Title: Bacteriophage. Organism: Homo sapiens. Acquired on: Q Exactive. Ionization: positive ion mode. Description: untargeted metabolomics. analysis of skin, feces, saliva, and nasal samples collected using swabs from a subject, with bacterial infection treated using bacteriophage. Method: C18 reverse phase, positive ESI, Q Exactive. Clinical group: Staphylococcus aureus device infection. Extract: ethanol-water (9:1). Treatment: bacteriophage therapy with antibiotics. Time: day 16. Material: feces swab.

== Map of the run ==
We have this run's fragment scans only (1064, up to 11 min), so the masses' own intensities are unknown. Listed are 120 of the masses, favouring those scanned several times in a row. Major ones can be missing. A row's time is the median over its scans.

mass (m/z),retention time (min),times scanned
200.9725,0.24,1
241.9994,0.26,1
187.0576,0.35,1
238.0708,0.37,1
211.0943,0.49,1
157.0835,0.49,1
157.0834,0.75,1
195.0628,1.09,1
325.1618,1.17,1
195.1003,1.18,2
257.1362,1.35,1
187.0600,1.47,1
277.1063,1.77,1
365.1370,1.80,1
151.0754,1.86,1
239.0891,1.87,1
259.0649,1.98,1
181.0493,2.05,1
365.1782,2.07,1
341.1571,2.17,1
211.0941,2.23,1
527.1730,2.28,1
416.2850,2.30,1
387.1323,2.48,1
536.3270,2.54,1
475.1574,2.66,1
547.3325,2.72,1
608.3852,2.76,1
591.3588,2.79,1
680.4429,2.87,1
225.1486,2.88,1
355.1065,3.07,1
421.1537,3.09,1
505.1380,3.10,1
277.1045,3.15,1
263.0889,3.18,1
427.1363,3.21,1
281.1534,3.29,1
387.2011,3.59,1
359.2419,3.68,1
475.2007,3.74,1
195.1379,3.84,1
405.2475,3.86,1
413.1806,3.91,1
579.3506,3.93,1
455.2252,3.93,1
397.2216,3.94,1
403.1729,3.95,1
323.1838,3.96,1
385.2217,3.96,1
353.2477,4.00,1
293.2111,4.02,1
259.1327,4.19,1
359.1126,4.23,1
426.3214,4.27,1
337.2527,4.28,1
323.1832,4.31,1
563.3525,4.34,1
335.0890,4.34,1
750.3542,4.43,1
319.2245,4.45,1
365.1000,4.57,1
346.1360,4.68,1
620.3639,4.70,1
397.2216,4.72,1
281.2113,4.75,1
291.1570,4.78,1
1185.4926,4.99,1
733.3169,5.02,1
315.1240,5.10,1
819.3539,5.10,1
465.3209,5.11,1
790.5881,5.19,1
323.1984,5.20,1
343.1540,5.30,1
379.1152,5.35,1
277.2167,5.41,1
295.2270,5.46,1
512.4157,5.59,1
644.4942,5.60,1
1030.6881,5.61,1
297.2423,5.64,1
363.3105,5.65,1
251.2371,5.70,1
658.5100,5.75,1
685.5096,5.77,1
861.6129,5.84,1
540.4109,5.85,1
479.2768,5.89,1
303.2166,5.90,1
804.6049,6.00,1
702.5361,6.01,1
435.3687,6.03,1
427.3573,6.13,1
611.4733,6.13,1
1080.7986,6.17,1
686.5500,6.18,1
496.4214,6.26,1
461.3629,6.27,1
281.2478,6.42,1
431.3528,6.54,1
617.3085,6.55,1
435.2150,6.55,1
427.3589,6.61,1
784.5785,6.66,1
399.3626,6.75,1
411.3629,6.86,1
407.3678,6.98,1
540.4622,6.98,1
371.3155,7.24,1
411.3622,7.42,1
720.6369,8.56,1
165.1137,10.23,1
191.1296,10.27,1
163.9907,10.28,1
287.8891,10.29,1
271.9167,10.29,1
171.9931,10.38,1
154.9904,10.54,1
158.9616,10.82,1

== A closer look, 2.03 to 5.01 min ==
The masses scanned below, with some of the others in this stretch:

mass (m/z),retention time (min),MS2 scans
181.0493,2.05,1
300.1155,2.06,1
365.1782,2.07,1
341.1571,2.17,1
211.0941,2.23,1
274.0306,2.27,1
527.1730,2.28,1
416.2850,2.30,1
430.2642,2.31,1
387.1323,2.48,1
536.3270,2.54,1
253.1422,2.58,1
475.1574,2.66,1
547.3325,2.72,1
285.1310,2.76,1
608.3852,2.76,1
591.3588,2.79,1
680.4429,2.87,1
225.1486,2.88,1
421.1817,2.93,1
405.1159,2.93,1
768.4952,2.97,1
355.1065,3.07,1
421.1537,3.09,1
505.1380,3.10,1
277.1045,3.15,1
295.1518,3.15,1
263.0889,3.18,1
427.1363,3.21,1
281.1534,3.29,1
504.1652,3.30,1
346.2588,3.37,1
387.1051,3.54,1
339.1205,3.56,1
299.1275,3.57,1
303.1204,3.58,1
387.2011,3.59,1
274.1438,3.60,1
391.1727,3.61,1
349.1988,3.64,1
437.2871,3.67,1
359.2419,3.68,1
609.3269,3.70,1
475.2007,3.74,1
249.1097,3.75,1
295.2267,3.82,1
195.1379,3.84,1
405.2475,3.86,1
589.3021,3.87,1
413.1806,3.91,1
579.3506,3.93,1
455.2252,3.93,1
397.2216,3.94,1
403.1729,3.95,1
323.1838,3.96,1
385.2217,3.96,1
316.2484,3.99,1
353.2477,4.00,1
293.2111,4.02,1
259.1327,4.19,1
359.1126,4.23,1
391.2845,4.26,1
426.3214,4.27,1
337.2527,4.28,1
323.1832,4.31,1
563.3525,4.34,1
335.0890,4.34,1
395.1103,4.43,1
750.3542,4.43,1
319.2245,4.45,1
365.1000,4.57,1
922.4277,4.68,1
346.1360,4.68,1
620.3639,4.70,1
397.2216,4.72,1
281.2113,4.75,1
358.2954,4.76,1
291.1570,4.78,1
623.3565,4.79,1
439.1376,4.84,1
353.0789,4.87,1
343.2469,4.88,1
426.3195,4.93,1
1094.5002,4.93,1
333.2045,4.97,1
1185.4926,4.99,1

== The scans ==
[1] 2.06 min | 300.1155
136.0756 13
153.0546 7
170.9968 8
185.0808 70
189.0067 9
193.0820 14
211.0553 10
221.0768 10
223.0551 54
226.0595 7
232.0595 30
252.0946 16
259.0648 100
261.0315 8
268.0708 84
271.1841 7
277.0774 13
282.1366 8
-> Tentative composition C14H19O7+. The selected precursor is its M+1 isotope peak.

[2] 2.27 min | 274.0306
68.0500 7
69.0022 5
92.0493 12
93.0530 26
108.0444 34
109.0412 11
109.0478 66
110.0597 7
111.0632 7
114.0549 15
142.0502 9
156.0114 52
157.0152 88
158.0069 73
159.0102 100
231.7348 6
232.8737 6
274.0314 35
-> By mass alone: 114.0549 C5H8NO2+, 108.0444 C6H6NO+, 92.0493 C6H6N+, 68.0500 C4H6N+. No confident formula. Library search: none.

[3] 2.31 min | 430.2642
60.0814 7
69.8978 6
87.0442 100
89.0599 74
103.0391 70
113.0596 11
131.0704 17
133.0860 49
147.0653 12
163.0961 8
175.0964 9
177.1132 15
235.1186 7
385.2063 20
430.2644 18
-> [M+NH4]+ of C18H36O10; best candidate, uncertain: CCOC(=O)COCCOCCOCCOCCOCCOCCOCCO. Class: Carboxylic acids and derivatives.
Ranked candidates for C18H36O10 [M+NH4]+: CCOC(=O)COCCOCCOCCOCCOCCOCCOCCO, p=0.68 | COC(=O)CCOCCOCCOCCOCCOCCOCCOCCO, p=0.05 | something else, p=0.27
Peak formulas, by exact mass: 430.2644 C18H40NO10+ precursor | 385.2063 C16H33O10+ (loss of C2H7N) | 235.1186 C10H19O6+ | 177.1132 C8H17O4+ | 175.0964 C8H15O4+ | 163.0961 C7H15O4+ | 147.0653 C6H11O4+ | 133.0860 C6H13O3+ | 131.0704 C6H11O3+ | 113.0596 C6H9O2+ | 103.0391 C4H7O3+ | 89.0599 C4H9O2+ | 87.0442 C4H7O2+

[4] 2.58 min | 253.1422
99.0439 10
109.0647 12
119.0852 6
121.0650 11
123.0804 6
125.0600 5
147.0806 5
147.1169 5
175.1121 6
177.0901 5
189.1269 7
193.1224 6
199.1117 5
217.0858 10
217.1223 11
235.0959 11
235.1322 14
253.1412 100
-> Precursor loses H2O to 235.1322, 3 H2O to 199.1117, CH2O2 + H2O to 189.1269. By mass alone: 147.1169 C11H15+, 125.0600 C7H9O2+, 123.0804 C8H11O+, 121.0650 C8H9O+, 119.0852 C9H11+, 109.0647 C7H9O+, 99.0439 C5H7O2+. No confident formula. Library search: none.

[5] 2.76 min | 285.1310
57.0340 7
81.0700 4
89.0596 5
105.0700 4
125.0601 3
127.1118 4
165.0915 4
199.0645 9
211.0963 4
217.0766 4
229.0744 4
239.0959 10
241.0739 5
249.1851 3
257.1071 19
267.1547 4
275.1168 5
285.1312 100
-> By mass alone: 127.1118 C8H15O+, 105.0700 C8H9+, 89.0596 C4H9O2+, 81.0700 C6H9+, 57.0340 C3H5O+. No confident formula. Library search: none.

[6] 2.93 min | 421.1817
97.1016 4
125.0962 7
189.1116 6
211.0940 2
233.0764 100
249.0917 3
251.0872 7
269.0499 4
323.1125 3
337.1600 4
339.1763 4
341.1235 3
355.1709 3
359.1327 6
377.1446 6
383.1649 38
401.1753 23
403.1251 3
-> Precursor loses HF to 401.1753. By mass alone: 125.0962 C8H13O+. No confident formula. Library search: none.

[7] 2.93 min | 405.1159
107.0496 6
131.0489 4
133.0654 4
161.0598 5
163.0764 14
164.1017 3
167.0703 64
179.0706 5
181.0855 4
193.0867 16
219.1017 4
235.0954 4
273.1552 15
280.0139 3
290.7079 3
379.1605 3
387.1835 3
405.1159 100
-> By mass alone: 167.0703 C9H11O3+, 131.0489 C9H7O+, 107.0496 C7H7O+. No confident formula. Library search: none.

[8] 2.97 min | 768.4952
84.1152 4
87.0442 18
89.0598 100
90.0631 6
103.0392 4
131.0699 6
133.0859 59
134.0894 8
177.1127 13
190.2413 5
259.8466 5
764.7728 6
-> C34H74NO17+; most likely C34H70O17 as [M+NH4]+. No structure assigned. Class: Organooxygen compounds.
Ranked candidates for C34H70O17 [M+NH4]+: CCOCCOCCOCCOCCOCCOCCOCCOCCOCCOCCOCCOCCOCCOCCOCCOCCO (in silico), p=0.14 | something else, p=0.86
Peak formulas, by exact mass: 177.1127 C8H17O4+ | 133.0859 C6H13O3+ | 131.0699 C6H11O3+ | 103.0392 C4H7O3+ | 89.0598 C4H9O2+ | 87.0442 C4H7O2+

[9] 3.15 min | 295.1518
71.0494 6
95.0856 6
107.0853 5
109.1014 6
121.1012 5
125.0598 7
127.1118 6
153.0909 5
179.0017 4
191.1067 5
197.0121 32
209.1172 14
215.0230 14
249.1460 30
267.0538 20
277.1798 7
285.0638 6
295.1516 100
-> Tentative composition C14H24NaO5+. The call may need more than this one scan.
Peak formulas, by exact mass: 295.1516 C14H24NaO5+ precursor | 249.1460 C13H22NaO3+ (loss of CH2O2) | 209.1172 C12H17O3+ | 191.1067 C12H15O2+ | 153.0909 C9H13O2+ (loss of C5H11NaO3) | 127.1118 C8H15O+ (loss of C6H9NaO4) | 125.0598 C7H9O2+ (loss of C7H15NaO3) | 121.1012 C9H13+ (loss of C5H11NaO5) | 109.1014 C8H13+ (loss of C6H11NaO5) | 107.0853 C8H11+ (loss of C6H13NaO5) | 95.0856 C7H11+ | 71.0494 C4H7O+

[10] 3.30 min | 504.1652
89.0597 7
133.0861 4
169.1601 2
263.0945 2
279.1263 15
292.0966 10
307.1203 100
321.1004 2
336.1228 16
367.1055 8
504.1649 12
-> Formula candidates: C28H26NO8+, score 0.84. If right, neutral C28H25NO8, [M+H]+. If C28H26NO8+: peaks explained: 336.1228 C20H18NO4+, 292.0966 C18H14NO3+. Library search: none.

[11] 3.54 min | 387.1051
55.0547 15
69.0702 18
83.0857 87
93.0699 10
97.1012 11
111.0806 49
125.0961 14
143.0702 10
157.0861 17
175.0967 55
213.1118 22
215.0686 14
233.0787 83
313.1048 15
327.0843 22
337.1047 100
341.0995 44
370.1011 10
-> Precursor loses CH2O2 to 341.0995, C2H4O2 to 327.0843, C2H2O3 to 313.1048. Formula candidates: C13H24O11P+, score 0.65; C18H20NaO8+, score 0.23. If right, neutral C13H23O11P, [M+H]+. If C13H24O11P+: assigned product ions: 341.0995 C12H22O9P+, 327.0843 C11H20O9P+, 313.1048 C11H22O8P+, 233.0787 C6H18O7P+, 215.0686 C6H16O6P+, 213.1118 C11H17O4+, 175.0967 C8H15O4+, 157.0861 C8H13O3+, 143.0702 C7H11O3+, 125.0961 C8H13O+, 111.0806 C7H11O+, 97.1012 C7H13+, 93.0699 C7H9+, 83.0857 C6H11+, 69.0702 C5H9+, 55.0547 C4H7+. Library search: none.

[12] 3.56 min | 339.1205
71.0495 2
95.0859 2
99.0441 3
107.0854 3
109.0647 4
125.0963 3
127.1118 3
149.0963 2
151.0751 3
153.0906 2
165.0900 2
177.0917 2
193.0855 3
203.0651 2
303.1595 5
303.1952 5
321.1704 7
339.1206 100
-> By mass alone: 149.0963 C10H13O+, 127.1118 C8H15O+, 125.0963 C8H13O+, 109.0647 C7H9O+, 107.0854 C8H11+, 99.0441 C5H7O2+, 95.0859 C7H11+, 71.0495 C4H7O+. No confident formula. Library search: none.

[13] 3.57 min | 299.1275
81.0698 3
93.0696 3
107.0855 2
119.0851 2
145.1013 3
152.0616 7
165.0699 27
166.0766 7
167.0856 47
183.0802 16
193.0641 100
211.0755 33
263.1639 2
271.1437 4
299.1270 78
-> C18H19O4+; most likely C18H18O4 as [M+H]+. No structure assigned.
Peak formulas, by exact mass: 299.1270 C18H19O4+ precursor | 211.0755 C14H11O2+ (loss of C4H8O2) | 193.0641 C14H9O+ (loss of C4H10O3) | 183.0802 C13H11O+ (loss of C5H8O3) | 167.0856 C13H11+ (loss of C5H8O4) | 165.0699 C13H9+ (loss of C5H10O4)

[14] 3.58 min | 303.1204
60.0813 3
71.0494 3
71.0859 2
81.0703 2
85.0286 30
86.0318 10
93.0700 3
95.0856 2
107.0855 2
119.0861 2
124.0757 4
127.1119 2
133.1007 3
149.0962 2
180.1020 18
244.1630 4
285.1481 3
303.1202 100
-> Tentative composition C15H20NaO5+. This scan alone may not settle the call.

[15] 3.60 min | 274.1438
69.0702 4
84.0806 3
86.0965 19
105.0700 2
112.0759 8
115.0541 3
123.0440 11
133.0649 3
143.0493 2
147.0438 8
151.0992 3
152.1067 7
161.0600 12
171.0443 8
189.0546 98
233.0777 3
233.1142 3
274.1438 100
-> [M+H]+ of C16H19NO3; best candidate, uncertain: O=C(C=CC=Cc1ccc(O)c(O)c1)N1CCCCC1. Class: Piperidines.
Ranked candidates for C16H19NO3 [M+H]+: O=C(C=CC=Cc1ccc(O)c(O)c1)N1CCCCC1, p=0.66 | something else, p=0.34
Peak formulas, by exact mass: 274.1438 C16H20NO3+ precursor | 189.0546 C11H9O3+ (loss of C5H11N) | 171.0443 C11H7O2+ (loss of C5H13NO) | 161.0600 C10H9O2+ (loss of C6H11NO) | 152.1067 C9H14NO+ (loss of C7H6O2) | 147.0438 C9H7O2+ (loss of C7H13NO) | 123.0440 C7H7O2+ (loss of C9H13NO) | 112.0759 C6H10NO+ (loss of C10H10O2) | 86.0965 C5H12N+ (loss of C11H8O3) | 69.0702 C5H9+

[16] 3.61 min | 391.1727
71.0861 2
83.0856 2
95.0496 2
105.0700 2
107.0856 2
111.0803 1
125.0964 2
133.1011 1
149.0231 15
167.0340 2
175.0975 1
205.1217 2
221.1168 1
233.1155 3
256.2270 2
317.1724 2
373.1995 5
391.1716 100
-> Tentative composition C19H28NaO7+.
Peak formulas, by exact mass: 391.1716 C19H28NaO7+ precursor | 317.1724 C17H26NaO4+ (loss of C2H2O3) | 233.1155 C12H18NaO3+ (loss of C7H10O4) | 221.1168 C13H17O3+ (loss of C6H11NaO4) | 205.1217 C13H17O2+ (loss of C6H11NaO5) | 175.0975 C8H15O4+ | 167.0340 C8H7O4+ | 149.0231 C8H5O3+ | 133.1011 C10H13+ | 125.0964 C8H13O+ | 111.0803 C7H11O+ | 107.0856 C8H11+ | 105.0700 C8H9+ | 95.0496 C6H7O+ | 83.0856 C6H11+ | 71.0861 C5H11+

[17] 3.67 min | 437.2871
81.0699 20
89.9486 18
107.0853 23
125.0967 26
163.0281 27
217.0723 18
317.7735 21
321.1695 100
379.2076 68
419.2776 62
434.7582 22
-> Precursor loses H2O to 419.2776. By mass alone: 125.0967 C8H13O+, 107.0853 C8H11+, 81.0699 C6H9+. No confident formula. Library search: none.

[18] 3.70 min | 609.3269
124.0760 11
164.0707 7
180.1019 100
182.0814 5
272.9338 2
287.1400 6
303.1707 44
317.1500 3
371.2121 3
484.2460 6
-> C33H45N4O7+; most likely C33H44N4O7 as [M+H]+. No structure assigned. Class: Tetrapyrroles and derivatives.
Peak formulas, by exact mass: 303.1707 C17H23N2O3+ | 287.1400 C16H19N2O3+ | 182.0814 C9H12NO3+ | 180.1019 C10H14NO2+ | 164.0707 C9H10NO2+ | 124.0760 C7H10NO+

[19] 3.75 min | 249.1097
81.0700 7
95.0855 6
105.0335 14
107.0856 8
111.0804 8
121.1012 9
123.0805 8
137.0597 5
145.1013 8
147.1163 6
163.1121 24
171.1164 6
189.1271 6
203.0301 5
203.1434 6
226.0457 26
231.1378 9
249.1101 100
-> C12H18NaO4+; most likely C12H18O4 as [M+Na]+. No structure assigned.
Peak formulas, by exact mass: 249.1101 C12H18NaO4+ precursor | 163.1121 C11H15O+ (loss of CH3NaO3) | 147.1163 C11H15+ (loss of CH3NaO4) | 145.1013 C11H13+ | 137.0597 C8H9O2+ (loss of C4H9NaO2) | 123.0805 C8H11O+ (loss of C4H7NaO3) | 121.1012 C9H13+ (loss of C3H5NaO4) | 111.0804 C7H11O+ (loss of C5H7NaO3) | 107.0856 C8H11+ (loss of C4H7NaO4) | 105.0335 C7H5O+ | 95.0855 C7H11+ (loss of C5H7NaO4) | 81.0700 C6H9+ (loss of C6H9NaO4)

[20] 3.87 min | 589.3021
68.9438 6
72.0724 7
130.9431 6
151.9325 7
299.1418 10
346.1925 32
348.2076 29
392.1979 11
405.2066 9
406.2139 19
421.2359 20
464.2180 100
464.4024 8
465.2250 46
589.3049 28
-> C33H41N4O6+; most likely C33H40N4O6 as [M+H]+. No structure assigned. Class: Tetrapyrroles and derivatives.
Ranked candidates for C33H40N4O6 [M+H]+: CC=C1C(=CC2=NC(=Cc3[nH]c(CC4NC(=O)C(CC)=C4C)c(C)c3CCC(=O)O)C(CCC(=O)O)=C2C)NC(=O)C1C (in silico), p=0.13 | something else, p=0.87
Peak formulas, by exact mass: 589.3049 C33H41N4O6+ precursor | 465.2250 C26H31N3O5+• | 464.2180 C26H30N3O5+ (loss of C7H11NO) | 421.2359 C25H31N3O3+• | 405.2066 C26H29O4+ (loss of C7H12N4O2) | 392.1979 C23H26N3O3+ (loss of C10H15NO3) | 348.2076 C22H26N3O+ | 346.1925 C22H24N3O+

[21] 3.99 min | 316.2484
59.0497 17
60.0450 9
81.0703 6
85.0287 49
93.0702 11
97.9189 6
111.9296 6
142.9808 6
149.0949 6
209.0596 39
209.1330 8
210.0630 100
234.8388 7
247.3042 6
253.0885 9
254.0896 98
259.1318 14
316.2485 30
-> The ion is C17H34NO4+. This scan alone may not settle the call. Much of the strong signal is not assigned to this ion.

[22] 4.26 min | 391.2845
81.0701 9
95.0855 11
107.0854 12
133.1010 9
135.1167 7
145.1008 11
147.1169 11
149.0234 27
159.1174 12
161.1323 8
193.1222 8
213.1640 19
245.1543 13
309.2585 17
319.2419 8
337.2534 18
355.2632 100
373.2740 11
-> [M+H]+ of C24H38O4; probably 12-Ketolithocholic acid, CC(CCC(=O)O)C1CCC2C3CCC4CC(O)CCC4(C)C3CC(=O)C12C or a near isomer. Class: Steroids and steroid derivatives.
Ranked candidates for C24H38O4 [M+H]+: 12-Ketolithocholic acid, CC(CCC(=O)O)C1CCC2C3CCC4CC(O)CCC4(C)C3CC(=O)C12C, p=0.28 | 3beta-Hydroxy-11-oxo-5beta-cholan-24-oic Acid, CC(CCC(=O)O)C1CCC2C3CCC4CC(O)CCC4(C)C3C(=O)CC12C, p=0.12 | 3alpha,7beta-Dihydroxy-5beta-chol-22-en-24-oic Acid, CC(C=CC(=O)O)C1CCC2C3C(O)CC4CC(O)CCC4(C)C3CCC12C, p=0.06 | 7beta-Hydroxy-12-oxo-5beta-cholan-24-oic Acid, CC(CCC(=O)O)C1CCC2C3C(O)CC4CCCCC4(C)C3CC(=O)C12C, p=0.05 | something else, p=0.49
Peak formulas, by exact mass: 373.2740 C24H37O3+ (loss of H2O) | 355.2632 C24H35O2+ (loss of 2 H2O) | 337.2534 C24H33O+ (loss of 3 H2O) | 319.2419 C24H31+ | 309.2585 C23H33+ | 245.1543 C16H21O2+ (loss of C8H18O2) | 213.1640 C16H21+ (loss of C8H18O4) | 193.1222 C12H17O2+ (loss of C12H22O2) | 161.1323 C12H17+ | 159.1174 C12H15+ | 149.0234 C8H5O3+ | 147.1169 C11H15+ | 145.1008 C11H13+ | 135.1167 C10H15+ | 133.1010 C10H13+ | 107.0854 C8H11+ | 95.0855 C7H11+ | 81.0701 C6H9+

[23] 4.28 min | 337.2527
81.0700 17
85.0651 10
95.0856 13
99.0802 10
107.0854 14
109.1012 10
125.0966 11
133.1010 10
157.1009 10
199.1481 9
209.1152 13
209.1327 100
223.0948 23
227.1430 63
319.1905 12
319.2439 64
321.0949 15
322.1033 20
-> Tentative composition C24H33O+.
Peak formulas, by exact mass: 227.1430 C16H19O+ (loss of C8H14) | 209.1327 C16H17+ (loss of C8H16O) | 199.1481 C15H19+ (loss of C9H14O) | 157.1009 C12H13+ (loss of C12H20O) | 133.1010 C10H13+ | 125.0966 C8H13O+ | 109.1012 C8H13+ | 107.0854 C8H11+ | 99.0802 C6H11O+ | 95.0856 C7H11+ | 85.0651 C5H9O+ | 81.0700 C6H9+

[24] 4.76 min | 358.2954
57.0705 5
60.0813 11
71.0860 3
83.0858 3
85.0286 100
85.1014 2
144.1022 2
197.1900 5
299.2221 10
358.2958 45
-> CAR 13:0, C20H39NO4, [M+H]+; acylcarnitine by its class-specific fragments.
Peak formulas, by exact mass: 358.2958 C20H40NO4+ precursor | 299.2221 C17H31O4+ (loss of C3H9N) | 197.1900 C13H25O+ (loss of C7H15NO3) | 85.0286 C4H5O2+ | 60.0813 C3H10N+ | 57.0705 C4H9+

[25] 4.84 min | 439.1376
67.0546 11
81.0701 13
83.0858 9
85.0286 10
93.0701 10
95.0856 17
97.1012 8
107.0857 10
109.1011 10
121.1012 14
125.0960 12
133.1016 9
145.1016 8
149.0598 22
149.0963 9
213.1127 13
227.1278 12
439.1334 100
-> By mass alone: 149.0963 C10H13O+, 145.1016 C11H13+, 133.1016 C10H13+, 125.0960 C8H13O+, 121.1012 C9H13+, 109.1011 C8H13+, 107.0857 C8H11+, 97.1012 C7H13+, 95.0856 C7H11+, 93.0701 C7H9+, 85.0286 C4H5O2+, 83.0858 C6H11+, 81.0701 C6H9+, 67.0546 C5H7+. No confident formula. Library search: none.

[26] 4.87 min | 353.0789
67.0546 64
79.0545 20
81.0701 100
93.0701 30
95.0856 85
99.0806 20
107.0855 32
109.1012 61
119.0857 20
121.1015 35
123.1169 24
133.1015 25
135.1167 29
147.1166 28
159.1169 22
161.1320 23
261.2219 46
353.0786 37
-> [M+K]+ of C18H18O5; best candidate, uncertain: Diethylene glycol dibenzoate, O=C(OCCOCCOC(=O)c1ccccc1)c1ccccc1. Another ion of the same compound would help confirm this.
Peak formulas, by exact mass: 353.0786 C18H18KO5+ precursor | 159.1169 C12H15+ (loss of C6H3KO5) | 147.1166 C11H15+ | 135.1167 C10H15+ | 133.1015 C10H13+ | 121.1015 C9H13+ | 119.0857 C9H11+ | 109.1012 C8H13+ | 107.0855 C8H11+ | 99.0806 C6H11O+ | 95.0856 C7H11+ | 93.0701 C7H9+ | 81.0701 C6H9+ | 79.0545 C6H7+ | 67.0546 C5H7+

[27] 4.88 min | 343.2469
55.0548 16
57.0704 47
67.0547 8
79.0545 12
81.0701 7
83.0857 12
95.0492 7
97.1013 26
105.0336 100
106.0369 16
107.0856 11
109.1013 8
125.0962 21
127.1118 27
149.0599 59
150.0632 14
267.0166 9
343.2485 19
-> Tentative composition C19H35O5+. This scan alone may not settle the call.
Peak formulas, by exact mass: 343.2485 C19H35O5+ precursor | 149.0599 C9H9O2+ | 127.1118 C8H15O+ | 125.0962 C8H13O+ | 109.1013 C8H13+ | 107.0856 C8H11+ | 105.0336 C7H5O+ | 97.1013 C7H13+ | 95.0492 C6H7O+ | 83.0857 C6H11+ | 81.0701 C6H9+ | 79.0545 C6H7+ | 67.0547 C5H7+ | 57.0704 C4H9+ | 55.0548 C4H7+

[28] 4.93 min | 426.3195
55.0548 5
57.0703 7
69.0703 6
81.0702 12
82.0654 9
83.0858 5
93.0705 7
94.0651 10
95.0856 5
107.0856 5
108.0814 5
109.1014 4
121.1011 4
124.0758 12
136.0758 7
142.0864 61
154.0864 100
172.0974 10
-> Tentative composition C24H44NO5+.
Peak formulas, by exact mass: 172.0974 C8H14NO3+ | 154.0864 C8H12NO2+ | 142.0864 C7H12NO2+ | 136.0758 C8H10NO+ | 124.0758 C7H10NO+ | 121.1011 C9H13+ | 109.1014 C8H13+ | 108.0814 C7H10N+ | 107.0856 C8H11+ | 95.0856 C7H11+ | 94.0651 C6H8N+ | 93.0705 C7H9+ | 83.0858 C6H11+ | 82.0654 C5H8N+ | 81.0702 C6H9+ | 69.0703 C5H9+ | 57.0703 C4H9+ | 55.0548 C4H7+

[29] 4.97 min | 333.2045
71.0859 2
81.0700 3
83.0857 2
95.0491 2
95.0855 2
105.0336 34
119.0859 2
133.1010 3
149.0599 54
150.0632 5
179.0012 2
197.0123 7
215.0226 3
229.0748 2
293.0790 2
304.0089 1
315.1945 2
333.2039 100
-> The ion is C18H30NaO4+. Another ion of the same compound would help confirm this.
Peak formulas, by exact mass: 333.2039 C18H30NaO4+ precursor | 149.0599 C9H9O2+ | 133.1010 C10H13+ | 105.0336 C7H5O+ | 81.0700 C6H9+

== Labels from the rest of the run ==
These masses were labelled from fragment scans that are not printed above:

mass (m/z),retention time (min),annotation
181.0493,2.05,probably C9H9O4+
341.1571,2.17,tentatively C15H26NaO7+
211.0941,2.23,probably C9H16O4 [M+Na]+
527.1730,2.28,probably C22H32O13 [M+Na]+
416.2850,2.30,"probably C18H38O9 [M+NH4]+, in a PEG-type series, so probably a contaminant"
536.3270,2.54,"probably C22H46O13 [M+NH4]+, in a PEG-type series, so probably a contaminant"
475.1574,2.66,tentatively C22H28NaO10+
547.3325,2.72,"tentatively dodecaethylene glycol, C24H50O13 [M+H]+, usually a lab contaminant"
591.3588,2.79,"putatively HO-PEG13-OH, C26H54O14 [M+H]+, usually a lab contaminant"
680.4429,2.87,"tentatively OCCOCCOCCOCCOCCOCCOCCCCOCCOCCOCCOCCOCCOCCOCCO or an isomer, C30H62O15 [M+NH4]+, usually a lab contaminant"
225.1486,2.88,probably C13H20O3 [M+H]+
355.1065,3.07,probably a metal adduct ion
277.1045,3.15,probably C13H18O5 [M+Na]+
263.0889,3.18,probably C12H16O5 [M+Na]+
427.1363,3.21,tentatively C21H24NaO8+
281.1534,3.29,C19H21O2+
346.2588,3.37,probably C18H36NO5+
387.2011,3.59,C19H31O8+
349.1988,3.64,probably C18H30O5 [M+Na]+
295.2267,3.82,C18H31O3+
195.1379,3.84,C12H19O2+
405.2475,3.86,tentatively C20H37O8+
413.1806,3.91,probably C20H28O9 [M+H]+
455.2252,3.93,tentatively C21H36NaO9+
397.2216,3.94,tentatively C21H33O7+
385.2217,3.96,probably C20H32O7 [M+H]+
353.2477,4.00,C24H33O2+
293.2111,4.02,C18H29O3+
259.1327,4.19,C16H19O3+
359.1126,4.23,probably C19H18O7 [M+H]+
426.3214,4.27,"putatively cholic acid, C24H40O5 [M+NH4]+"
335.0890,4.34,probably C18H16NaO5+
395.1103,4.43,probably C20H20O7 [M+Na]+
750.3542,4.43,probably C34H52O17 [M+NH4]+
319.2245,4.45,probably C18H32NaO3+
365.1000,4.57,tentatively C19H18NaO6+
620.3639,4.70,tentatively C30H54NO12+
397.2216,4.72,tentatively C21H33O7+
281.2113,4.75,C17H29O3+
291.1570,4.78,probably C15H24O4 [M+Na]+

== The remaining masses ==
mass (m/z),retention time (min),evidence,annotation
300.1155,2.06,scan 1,perhaps an isotope peak of C14H19O7+
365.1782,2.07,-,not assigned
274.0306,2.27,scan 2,not assigned
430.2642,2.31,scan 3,"tentatively CCOC(=O)COCCOCCOCCOCCOCCOCCOCCO, C18H36O10 [M+NH4]+, usually a lab contaminant"
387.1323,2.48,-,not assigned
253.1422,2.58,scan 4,not assigned
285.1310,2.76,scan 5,not assigned
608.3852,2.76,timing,"probably [M+NH4]+ of the molecule that gives 591.3588 (putatively HO-PEG13-OH), usually a lab contaminant"
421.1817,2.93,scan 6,not assigned
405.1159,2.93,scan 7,not assigned
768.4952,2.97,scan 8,"probably C34H70O17 [M+NH4]+, in a PEG-type series, so probably a contaminant"
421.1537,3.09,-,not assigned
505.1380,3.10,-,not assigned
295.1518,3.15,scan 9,tentatively C14H24NaO5+
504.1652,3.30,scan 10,not assigned
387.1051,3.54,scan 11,not assigned
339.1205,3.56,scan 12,not assigned
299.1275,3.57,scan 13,probably C18H18O4 [M+H]+
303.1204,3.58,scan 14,tentatively C15H20NaO5+
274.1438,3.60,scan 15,"tentatively O=C(C=CC=Cc1ccc(O)c(O)c1)N1CCCCC1, C16H19NO3 [M+H]+"
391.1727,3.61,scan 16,tentatively C19H28NaO7+
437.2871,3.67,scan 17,not assigned
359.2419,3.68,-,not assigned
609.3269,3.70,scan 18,probably C33H44N4O7 [M+H]+
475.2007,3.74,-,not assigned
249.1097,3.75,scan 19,probably C12H18O4 [M+Na]+
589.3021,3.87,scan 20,probably C33H40N4O6 [M+H]+
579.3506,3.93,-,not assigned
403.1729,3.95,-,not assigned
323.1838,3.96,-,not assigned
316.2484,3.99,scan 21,probably C17H34NO4+ (the spectrum may be mixed)
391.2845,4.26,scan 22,"likely 12-Ketolithocholic acid or an isomer, C24H38O4 [M+H]+"
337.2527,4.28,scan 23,tentatively C24H33O+
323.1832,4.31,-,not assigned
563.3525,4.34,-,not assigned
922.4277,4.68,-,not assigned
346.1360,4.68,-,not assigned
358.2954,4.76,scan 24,"CAR 13:0, C20H39NO4 [M+H]+"
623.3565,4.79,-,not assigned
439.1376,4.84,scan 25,not assigned
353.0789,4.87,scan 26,"tentatively Diethylene glycol dibenzoate, C18H18O5 [M+K]+, usually a lab contaminant"
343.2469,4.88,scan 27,tentatively C19H35O5+
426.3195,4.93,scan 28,tentatively C24H44NO5+
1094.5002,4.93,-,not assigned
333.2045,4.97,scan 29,probably C18H30NaO4+
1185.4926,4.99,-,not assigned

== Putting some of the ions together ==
- At 2.79 min, 2 masses probably come from one molecule, putatively HO-PEG13-OH (C26H54O14), usually a lab contaminant: 591.3588 [M+H]+ and 608.3852 [M+NH4]+.